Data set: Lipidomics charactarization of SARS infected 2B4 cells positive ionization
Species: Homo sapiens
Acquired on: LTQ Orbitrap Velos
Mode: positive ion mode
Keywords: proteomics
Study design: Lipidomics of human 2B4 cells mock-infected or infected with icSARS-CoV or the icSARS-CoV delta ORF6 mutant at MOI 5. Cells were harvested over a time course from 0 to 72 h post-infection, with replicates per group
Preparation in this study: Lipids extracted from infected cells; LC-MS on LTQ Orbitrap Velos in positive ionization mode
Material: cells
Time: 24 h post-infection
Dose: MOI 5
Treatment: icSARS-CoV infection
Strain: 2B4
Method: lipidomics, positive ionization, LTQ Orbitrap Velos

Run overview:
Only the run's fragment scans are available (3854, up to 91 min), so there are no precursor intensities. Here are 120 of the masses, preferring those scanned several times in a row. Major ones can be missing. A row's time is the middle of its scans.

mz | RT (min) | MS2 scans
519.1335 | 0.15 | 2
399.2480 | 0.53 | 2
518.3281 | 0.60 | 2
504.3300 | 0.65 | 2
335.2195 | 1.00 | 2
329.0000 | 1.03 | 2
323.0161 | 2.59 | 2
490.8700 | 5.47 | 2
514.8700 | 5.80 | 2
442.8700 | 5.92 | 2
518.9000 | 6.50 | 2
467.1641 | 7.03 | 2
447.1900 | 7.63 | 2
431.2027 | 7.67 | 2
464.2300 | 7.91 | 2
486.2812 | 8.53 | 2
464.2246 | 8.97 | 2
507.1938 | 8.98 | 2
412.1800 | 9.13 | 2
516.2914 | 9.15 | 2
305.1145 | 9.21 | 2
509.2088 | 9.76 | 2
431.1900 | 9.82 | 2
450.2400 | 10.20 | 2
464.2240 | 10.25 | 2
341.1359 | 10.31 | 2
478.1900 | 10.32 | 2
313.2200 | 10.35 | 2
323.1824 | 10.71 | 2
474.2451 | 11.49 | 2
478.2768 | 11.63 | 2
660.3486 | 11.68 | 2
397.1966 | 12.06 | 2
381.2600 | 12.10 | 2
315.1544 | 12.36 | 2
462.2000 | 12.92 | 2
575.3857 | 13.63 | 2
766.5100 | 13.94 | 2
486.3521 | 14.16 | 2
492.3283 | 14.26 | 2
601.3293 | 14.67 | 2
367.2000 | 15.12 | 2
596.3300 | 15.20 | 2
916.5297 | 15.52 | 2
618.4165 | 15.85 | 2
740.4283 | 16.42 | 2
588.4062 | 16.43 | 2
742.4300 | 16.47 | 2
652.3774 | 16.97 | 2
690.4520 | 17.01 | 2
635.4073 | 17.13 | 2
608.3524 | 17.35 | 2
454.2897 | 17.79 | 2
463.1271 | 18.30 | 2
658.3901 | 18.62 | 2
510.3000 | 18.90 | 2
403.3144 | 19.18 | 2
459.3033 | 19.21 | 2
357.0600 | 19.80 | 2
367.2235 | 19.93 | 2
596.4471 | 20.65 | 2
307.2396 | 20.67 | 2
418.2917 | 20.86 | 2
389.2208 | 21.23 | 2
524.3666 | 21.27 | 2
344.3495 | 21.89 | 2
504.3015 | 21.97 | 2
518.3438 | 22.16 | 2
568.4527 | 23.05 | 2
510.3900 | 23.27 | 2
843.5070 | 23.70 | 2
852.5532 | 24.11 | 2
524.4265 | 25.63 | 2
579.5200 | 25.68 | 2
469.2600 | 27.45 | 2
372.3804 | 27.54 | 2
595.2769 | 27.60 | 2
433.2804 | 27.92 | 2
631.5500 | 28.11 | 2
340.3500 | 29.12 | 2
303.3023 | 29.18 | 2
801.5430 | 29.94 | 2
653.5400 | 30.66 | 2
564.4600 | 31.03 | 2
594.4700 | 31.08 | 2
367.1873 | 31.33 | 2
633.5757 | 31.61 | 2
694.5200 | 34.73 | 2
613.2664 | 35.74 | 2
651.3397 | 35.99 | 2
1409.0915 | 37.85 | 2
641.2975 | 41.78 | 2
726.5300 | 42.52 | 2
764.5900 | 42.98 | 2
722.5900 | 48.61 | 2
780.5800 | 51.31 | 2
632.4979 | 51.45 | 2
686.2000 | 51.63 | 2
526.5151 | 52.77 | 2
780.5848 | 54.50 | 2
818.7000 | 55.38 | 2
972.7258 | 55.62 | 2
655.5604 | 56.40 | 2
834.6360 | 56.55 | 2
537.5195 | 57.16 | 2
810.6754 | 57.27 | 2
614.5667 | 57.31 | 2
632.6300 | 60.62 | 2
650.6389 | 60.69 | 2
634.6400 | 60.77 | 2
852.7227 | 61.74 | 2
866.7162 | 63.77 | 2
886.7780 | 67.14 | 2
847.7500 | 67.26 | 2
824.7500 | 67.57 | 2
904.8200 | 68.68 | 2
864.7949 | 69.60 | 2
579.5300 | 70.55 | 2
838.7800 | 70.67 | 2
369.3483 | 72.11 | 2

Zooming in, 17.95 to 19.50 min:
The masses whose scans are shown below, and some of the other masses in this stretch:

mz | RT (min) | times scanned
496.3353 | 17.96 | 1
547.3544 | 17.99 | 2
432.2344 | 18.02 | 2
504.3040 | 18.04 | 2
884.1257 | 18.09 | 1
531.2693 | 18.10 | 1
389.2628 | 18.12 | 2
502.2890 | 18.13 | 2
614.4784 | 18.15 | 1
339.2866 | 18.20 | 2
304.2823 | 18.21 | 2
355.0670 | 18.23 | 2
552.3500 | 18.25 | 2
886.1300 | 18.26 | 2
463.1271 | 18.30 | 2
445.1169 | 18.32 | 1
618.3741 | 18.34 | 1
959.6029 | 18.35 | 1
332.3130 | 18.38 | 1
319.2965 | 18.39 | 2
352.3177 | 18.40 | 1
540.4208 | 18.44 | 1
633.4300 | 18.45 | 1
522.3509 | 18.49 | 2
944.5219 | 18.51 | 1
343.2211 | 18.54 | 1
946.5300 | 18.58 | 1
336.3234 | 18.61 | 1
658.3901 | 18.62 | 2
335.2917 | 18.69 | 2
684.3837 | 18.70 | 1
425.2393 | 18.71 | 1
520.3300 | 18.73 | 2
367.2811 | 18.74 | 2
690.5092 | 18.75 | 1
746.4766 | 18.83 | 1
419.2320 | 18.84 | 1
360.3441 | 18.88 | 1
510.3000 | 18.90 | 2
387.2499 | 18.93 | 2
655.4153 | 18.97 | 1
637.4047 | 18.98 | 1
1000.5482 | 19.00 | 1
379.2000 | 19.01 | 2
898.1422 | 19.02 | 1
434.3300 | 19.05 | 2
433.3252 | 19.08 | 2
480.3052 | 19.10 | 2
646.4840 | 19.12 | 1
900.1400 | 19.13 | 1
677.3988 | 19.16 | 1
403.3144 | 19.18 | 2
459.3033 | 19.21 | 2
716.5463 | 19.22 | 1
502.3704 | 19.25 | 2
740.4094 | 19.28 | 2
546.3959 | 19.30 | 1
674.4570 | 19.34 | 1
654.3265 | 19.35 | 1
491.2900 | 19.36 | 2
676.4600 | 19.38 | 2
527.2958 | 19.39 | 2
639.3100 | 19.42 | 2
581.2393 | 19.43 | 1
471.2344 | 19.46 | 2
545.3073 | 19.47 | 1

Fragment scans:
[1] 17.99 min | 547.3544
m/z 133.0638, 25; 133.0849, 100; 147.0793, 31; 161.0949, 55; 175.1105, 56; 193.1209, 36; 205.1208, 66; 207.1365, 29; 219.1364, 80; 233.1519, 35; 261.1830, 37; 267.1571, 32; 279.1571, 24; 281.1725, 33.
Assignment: Low-mass fragments fit 133.0849 C6H13O3+. Candidate ion formulas, none certain: C27H51N2O9+, score 0.39. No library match.

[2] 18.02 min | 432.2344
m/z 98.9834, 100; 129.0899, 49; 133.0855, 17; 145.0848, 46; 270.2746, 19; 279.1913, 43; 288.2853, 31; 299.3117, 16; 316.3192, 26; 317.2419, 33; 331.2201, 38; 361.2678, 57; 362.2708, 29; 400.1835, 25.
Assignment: Ion formula probably C24H34NO6+. This scan alone may not settle the call.

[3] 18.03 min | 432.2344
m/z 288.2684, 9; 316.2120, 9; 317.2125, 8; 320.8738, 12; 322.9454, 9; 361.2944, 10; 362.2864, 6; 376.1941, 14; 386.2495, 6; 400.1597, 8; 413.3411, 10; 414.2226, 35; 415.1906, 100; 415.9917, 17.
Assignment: Ion formula probably C24H34NO6+. This scan alone may not settle the call.

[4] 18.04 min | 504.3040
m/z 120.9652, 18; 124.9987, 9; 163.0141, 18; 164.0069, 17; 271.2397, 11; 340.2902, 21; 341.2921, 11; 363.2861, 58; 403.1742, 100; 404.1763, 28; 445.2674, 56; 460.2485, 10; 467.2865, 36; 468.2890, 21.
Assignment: Lipid: LPE 20:3 (C25H46NO7P, [M+H]+). The chain is known only by its carbons and double bonds.
Peak assignments:
m/z 163.0141 C5H8O4P+
m/z 271.2397 C20H31+
m/z 363.2861 C23H39O3+
m/z 445.2674 C23H42O6P+

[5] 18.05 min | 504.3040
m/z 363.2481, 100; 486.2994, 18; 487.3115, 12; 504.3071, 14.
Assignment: Composition C25H47NO7P+; not identified further. This scan alone may not settle the call.

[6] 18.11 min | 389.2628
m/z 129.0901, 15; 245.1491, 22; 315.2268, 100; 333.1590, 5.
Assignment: Low-mass fragments fit 129.0901 C7H13O2+. Candidate ion formulas, none certain: C22H38NaO4+, score 0.16. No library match.

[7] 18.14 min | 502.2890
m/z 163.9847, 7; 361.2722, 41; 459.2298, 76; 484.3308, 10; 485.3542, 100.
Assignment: Ion formula probably C23H46NNaO7P+. This scan alone may not settle the call. Some main peaks are unassigned, so the spectrum may be mixed.

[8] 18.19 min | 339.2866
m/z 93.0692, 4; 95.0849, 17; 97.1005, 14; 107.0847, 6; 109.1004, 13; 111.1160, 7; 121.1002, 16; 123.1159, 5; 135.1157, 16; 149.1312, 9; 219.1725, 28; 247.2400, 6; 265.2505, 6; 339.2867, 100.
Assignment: Composition C21H39O3+; not identified further. (p = 1.00).
Peak assignments:
m/z 93.0692 C7H9+
m/z 95.0849 C7H11+
m/z 97.1005 C7H13+
m/z 107.0847 C8H11+
m/z 109.1004 C8H13+
m/z 111.1160 C8H15+
m/z 121.1002 C9H13+
m/z 123.1159 C9H15+
m/z 135.1157 C10H15+
m/z 149.1312 C11H17+
m/z 247.2400 C18H31+
m/z 265.2505 C18H33O+
m/z 339.2867 C21H39O3+ precursor

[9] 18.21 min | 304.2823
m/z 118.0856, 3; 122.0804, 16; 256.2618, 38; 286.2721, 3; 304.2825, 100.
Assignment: Tentatively N,N-bis(2-hydroxyethyl)tridecan-1-amine oxide, CCCCCCCCCCCCC[N+]([O-])(CCO)CCO or a related isomer (C17H37NO3, [M+H]+). (p = 0.52). Class: Organonitrogen compounds.
Peak assignments:
m/z 118.0856 C5H12NO2+
m/z 122.0804 C4H12NO3+
m/z 256.2618 C16H34NO+
m/z 286.2721 C17H36NO2+
m/z 304.2825 C17H38NO3+ precursor
Structure candidates for C17H37NO3 [M+H]+, most likely first:
N,N-bis(2-hydroxyethyl)tridecan-1-amine oxide, CCCCCCCCCCCCC[N+]([O-])(CCO)CCO, p=40%
not listed, p=60%

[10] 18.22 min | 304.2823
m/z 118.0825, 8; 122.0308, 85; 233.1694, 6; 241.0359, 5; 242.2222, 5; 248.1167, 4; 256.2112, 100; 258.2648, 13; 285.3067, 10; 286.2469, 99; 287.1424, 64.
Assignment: Ion formula probably C17H38NO3+.

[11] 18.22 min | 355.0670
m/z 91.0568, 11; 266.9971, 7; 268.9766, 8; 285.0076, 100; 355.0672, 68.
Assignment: Reads as siloxane background ion. (p = 0.95)

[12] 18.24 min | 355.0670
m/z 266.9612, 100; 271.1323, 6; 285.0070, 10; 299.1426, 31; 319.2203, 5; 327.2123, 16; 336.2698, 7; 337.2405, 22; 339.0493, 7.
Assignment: Reads as siloxane background ion. This scan alone may not settle the call. (p = 0.93)

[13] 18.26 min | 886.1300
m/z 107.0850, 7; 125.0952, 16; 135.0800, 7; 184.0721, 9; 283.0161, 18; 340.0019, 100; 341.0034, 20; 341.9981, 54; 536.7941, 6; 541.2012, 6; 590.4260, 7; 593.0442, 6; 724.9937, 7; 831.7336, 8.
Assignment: Low-mass fragments fit 135.0800 C9H11O+, 125.0952 C8H13O+, 107.0850 C8H11+. No confident formula. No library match.

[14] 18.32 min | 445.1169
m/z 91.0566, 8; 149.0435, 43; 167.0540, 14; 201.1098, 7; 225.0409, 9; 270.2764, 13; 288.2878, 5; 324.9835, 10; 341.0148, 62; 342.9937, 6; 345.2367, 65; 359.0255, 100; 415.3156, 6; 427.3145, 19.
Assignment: Reads as siloxane background ion. (p = 0.95)

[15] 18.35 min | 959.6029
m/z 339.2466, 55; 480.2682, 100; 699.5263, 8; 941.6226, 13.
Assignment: Likely the lipid LPE 18:1 (C23H46NO7P, [2M+H]+). This ion alone may not settle the call. (p = 0.70).
Peak assignments:
m/z 339.2466 C15H35N2O6+
m/z 480.2682 C22H43NO8P+
m/z 699.5263 C40H76O7P+

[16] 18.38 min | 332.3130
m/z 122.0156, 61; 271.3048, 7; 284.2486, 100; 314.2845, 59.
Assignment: Composition C19H42NO3+; not identified further. This scan alone may not settle the call.

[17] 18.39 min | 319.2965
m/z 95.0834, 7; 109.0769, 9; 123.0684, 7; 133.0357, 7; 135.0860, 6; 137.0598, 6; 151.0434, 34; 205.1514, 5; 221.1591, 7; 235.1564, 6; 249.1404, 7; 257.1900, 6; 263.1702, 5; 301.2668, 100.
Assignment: Composition C22H39O+; not identified further. This scan alone may not settle the call. Some main peaks are unassigned, so the spectrum may be mixed.

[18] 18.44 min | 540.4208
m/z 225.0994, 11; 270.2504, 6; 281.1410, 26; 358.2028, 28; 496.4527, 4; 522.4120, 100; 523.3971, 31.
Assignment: Ion formula probably C31H58NO6+. (p = 0.76).
Peak assignments:
m/z 522.4120 C31H56NO5+
m/z 523.3971 C31H55O6+

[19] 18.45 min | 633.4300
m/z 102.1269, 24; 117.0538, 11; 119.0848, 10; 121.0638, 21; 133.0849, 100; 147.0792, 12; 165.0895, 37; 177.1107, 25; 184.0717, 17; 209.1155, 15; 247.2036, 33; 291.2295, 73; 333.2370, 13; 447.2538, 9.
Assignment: Ion formula probably C32H61N2O10+. (p = 0.57).
Peak assignments:
m/z 102.1269 C6H16N+
m/z 117.0538 C5H9O3+
m/z 119.0848 C9H11+
m/z 121.0638 C8H9O+
m/z 133.0849 C6H13O3+
m/z 147.0792 C10H11O+
m/z 165.0895 C10H13O2+
m/z 177.1107 C8H17O4+
m/z 209.1155 C12H17O3+
m/z 247.2036 C17H27O+
m/z 291.2295 C19H31O2+
m/z 333.2370 C16H33N2O5+
m/z 447.2538 C22H39O9+
Structure candidates for C32H57NO10 [M+NH4]+, most likely first:
CCCCCCCCCc1ccc(OCCOCCOCCOCCOCCOCCOCCOCCOC(N)=O)cc1 (in silico), p=18%
not listed, p=82%

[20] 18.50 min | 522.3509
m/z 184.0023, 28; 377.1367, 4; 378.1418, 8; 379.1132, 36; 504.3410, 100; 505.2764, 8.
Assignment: Ion formula probably C26H53NO7P+. (p = 0.55).
Peak assignments:
m/z 504.3410 C26H51NO6P+

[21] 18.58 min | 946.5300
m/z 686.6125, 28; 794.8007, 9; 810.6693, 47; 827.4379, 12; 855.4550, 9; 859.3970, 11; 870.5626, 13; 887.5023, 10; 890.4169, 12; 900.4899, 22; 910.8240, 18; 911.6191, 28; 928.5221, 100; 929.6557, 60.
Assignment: Ion formula probably C47H80NO18+.

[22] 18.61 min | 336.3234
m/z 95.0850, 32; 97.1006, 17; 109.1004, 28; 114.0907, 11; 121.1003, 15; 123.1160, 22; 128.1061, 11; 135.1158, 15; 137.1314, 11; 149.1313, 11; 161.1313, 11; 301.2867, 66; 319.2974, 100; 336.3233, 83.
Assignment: A weak lead: FA 22:2 amide, C22H41NO, [M+H]+. (p = 0.81).
Peak assignments:
m/z 95.0850 C7H11+
m/z 97.1006 C7H13+
m/z 109.1004 C8H13+
m/z 114.0907 C6H12NO+
m/z 121.1003 C9H13+
m/z 123.1160 C9H15+
m/z 128.1061 C7H14NO+
m/z 135.1158 C10H15+
m/z 137.1314 C10H17+
m/z 149.1313 C11H17+
m/z 161.1313 C12H17+
m/z 301.2867 C22H37+
m/z 319.2974 C22H39O+
m/z 336.3233 C22H42NO+ precursor

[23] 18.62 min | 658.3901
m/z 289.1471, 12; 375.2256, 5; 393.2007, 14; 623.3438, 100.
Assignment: Composition C37H56NO9+; not identified further. This scan alone may not settle the call.

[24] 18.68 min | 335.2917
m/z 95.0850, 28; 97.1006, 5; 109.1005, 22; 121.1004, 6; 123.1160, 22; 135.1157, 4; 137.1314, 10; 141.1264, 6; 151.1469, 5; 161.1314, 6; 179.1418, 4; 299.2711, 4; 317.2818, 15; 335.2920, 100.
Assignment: C22H39O2+; most likely C22H38O2 as [M+H]+. No structure assigned. (p = 0.85).
Peak assignments:
m/z 95.0850 C7H11+
m/z 97.1006 C7H13+
m/z 109.1005 C8H13+
m/z 121.1004 C9H13+
m/z 123.1160 C9H15+
m/z 135.1157 C10H15+
m/z 137.1314 C10H17+
m/z 141.1264 C9H17O+
m/z 151.1469 C11H19+
m/z 161.1314 C12H17+
m/z 179.1418 C12H19O+
m/z 299.2711 C22H35+
m/z 317.2818 C22H37O+
m/z 335.2920 C22H39O2+ precursor

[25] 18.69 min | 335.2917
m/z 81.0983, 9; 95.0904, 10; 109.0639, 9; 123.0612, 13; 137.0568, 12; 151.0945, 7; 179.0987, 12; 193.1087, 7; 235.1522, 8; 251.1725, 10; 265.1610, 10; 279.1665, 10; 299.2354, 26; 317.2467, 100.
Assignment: Composition C22H39O2+; not identified further. This scan alone may not settle the call. Some main peaks are unassigned, so the spectrum may be mixed.

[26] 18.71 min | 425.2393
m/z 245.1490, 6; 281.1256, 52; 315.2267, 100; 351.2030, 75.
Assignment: Candidate ion formulas, none certain: C25H33N2O4+, score 0.45; C21H39NaO5P+, score 0.14. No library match.

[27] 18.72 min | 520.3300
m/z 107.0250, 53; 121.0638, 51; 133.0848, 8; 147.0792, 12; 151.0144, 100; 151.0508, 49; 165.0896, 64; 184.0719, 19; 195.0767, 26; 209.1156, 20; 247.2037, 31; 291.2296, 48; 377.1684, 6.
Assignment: Low-mass fragments fit 133.0848 C6H13O3+, 121.0638 C8H9O+. No confident formula. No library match.

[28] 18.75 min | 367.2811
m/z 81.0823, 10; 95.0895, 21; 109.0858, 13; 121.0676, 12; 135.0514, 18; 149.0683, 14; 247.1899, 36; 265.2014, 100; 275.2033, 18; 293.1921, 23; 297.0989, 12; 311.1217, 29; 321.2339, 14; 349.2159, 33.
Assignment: Ion formula probably C22H39O4+. This scan alone may not settle the call. Some main peaks are unassigned, so the spectrum may be mixed.

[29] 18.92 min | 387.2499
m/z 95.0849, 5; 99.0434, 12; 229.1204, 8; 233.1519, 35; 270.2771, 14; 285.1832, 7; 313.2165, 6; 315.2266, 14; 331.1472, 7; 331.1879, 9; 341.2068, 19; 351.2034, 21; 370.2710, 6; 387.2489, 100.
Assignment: C24H35O4+; most likely C24H34O4 as [M+H]+. No structure assigned.

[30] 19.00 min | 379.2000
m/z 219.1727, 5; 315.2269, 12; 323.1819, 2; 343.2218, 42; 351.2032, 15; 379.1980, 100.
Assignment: Ion formula probably C20H33ClNaO3+. (p = 0.57).
Peak assignments:
m/z 219.1727 C15H23O+
m/z 315.2269 C19H32NaO2+
m/z 343.2218 C20H32NaO3+
m/z 351.2032 C19H33ClNaO2+
m/z 379.1980 C20H33ClNaO3+ precursor

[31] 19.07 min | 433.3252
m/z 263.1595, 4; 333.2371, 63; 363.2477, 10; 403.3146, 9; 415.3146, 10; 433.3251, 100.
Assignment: Neutral losses: H2O to 415.3146, CH2O to 403.3146. Candidate ion formulas, none certain: C25H46NaO4+, score 0.34; C22H45N2O6+, score 0.17. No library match.

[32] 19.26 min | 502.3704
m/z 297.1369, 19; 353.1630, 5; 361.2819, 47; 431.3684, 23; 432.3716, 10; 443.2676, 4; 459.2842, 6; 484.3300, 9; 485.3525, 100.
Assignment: Ion formula probably C27H52NO7+. This scan alone may not settle the call. Some main peaks are unassigned, so the spectrum may be mixed.

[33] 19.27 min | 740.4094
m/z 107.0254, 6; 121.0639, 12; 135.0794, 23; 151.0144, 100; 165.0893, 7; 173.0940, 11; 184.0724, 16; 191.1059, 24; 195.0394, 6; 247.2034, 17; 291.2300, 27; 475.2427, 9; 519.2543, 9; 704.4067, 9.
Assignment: Low-mass fragments fit 135.0794 C9H11O+, 121.0639 C8H9O+. No confident formula. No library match.

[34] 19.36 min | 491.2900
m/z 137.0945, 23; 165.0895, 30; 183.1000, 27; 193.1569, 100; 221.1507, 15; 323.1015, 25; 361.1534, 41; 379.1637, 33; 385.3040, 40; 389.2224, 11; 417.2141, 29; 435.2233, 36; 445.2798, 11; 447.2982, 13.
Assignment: No confident formula. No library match.

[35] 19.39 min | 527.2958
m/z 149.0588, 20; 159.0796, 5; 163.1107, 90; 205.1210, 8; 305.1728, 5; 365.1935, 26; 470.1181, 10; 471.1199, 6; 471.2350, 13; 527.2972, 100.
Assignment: C31H43O7+; most likely C31H42O7 as [M+H]+. No structure assigned. (p = 0.86).
Peak assignments:
m/z 149.0588 C9H9O2+
m/z 159.0796 C11H11O+
m/z 163.1107 C11H15O+
m/z 205.1210 C13H17O2+
m/z 305.1728 C18H25O4+
m/z 365.1935 C20H29O6+
m/z 471.2350 C27H35O7+
m/z 527.2972 C31H43O7+ precursor
Structure candidates, most likely first:
CC(C)(C)c1cc(CCC(=O)OCC2(COC(=O)CCc3ccc(O)c(C(C)(C)C)c3)COC2)ccc1O as [M+H]+ (in silico), p=17%
CC(C)(C)c1cc(CCC(=O)OCC(CO)(CO)COC(=O)CCc2ccc(O)c(C(C)(C)C)c2)ccc1O as [M+H-H2O]+, p=10%
not listed, p=73%

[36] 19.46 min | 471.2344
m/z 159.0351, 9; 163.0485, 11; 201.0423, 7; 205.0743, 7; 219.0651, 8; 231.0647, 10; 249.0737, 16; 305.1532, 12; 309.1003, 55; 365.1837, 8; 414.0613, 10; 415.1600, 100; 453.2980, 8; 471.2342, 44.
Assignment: Composition C27H35O7+; not identified further. This scan alone may not settle the call. Some main peaks are unassigned, so the spectrum may be mixed.

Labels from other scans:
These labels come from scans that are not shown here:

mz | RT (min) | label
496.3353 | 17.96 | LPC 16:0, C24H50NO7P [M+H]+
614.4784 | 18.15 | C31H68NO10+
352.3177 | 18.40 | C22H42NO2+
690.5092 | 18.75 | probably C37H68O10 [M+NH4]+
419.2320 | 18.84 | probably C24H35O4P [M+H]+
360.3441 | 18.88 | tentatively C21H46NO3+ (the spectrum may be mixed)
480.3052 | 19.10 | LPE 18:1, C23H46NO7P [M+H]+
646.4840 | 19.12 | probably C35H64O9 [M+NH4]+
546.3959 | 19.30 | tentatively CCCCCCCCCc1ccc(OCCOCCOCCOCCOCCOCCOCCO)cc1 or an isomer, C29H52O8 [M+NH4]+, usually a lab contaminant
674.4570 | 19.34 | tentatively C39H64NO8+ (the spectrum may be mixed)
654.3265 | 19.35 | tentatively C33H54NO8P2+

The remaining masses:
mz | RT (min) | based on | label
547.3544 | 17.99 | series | likely an ethoxylated polymer, in a series with steps of C2H4O
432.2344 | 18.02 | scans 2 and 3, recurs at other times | tentatively C24H34NO6+ (perhaps background, or a peak's tail)
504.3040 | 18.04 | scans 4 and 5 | LPE 20:3, C25H46NO7P [M+H]+
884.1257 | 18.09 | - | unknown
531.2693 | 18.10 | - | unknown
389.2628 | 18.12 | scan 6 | unknown
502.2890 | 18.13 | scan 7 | tentatively C23H46NNaO7P+ (the spectrum may be mixed)
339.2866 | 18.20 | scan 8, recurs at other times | C21H39O3+ (perhaps background, or a peak's tail)
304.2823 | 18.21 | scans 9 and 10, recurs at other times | tentatively N,N-bis(2-hydroxyethyl)tridecan-1-amine oxide or an isomer, C17H37NO3 [M+H]+, usually a lab contaminant (perhaps background, or a peak's tail)
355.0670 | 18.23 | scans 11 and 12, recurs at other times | probably a siloxane background ion (perhaps background, or a peak's tail)
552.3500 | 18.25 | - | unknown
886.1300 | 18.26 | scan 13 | unknown
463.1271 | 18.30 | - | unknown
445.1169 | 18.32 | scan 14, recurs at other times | probably a siloxane background ion (perhaps background, or a peak's tail)
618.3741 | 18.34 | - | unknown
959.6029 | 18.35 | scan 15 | likely LPE 18:1, C23H46NO7P [2M+H]+
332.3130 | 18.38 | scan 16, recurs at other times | probably C19H42NO3+ (perhaps background, or a peak's tail)
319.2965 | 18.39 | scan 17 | probably C22H39O+ (the spectrum may be mixed)
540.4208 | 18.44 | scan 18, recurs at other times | tentatively C31H58NO6+ (perhaps background, or a peak's tail)
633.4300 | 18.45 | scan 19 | tentatively C32H61N2O10+
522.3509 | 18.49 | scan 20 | tentatively C26H53NO7P+
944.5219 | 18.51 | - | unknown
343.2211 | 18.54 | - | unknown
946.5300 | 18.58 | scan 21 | tentatively C47H80NO18+
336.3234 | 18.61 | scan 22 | tentatively FA 22:2 amide, C22H41NO [M+H]+, usually a lab contaminant
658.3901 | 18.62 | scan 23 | probably C37H56NO9+
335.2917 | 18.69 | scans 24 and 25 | probably C22H38O2 [M+H]+
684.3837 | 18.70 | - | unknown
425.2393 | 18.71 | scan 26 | unknown
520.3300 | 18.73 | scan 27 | unknown
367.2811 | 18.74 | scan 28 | tentatively C22H39O4+ (the spectrum may be mixed)
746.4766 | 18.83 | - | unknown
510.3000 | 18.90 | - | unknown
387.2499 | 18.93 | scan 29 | probably C24H34O4 [M+H]+
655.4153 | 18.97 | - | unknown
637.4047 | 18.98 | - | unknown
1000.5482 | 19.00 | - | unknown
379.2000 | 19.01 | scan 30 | tentatively C20H33ClNaO3+
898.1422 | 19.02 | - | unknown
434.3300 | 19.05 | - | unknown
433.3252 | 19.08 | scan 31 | unknown
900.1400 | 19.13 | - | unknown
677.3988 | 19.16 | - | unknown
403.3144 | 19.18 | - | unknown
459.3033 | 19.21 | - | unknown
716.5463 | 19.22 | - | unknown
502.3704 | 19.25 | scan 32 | tentatively C27H52NO7+ (the spectrum may be mixed)
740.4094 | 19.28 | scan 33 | unknown
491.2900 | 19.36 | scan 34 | unknown
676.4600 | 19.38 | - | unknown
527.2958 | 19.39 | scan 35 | probably C31H42O7 [M+H]+
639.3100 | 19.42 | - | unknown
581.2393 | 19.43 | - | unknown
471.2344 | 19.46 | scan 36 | probably C27H35O7+ (the spectrum may be mixed)
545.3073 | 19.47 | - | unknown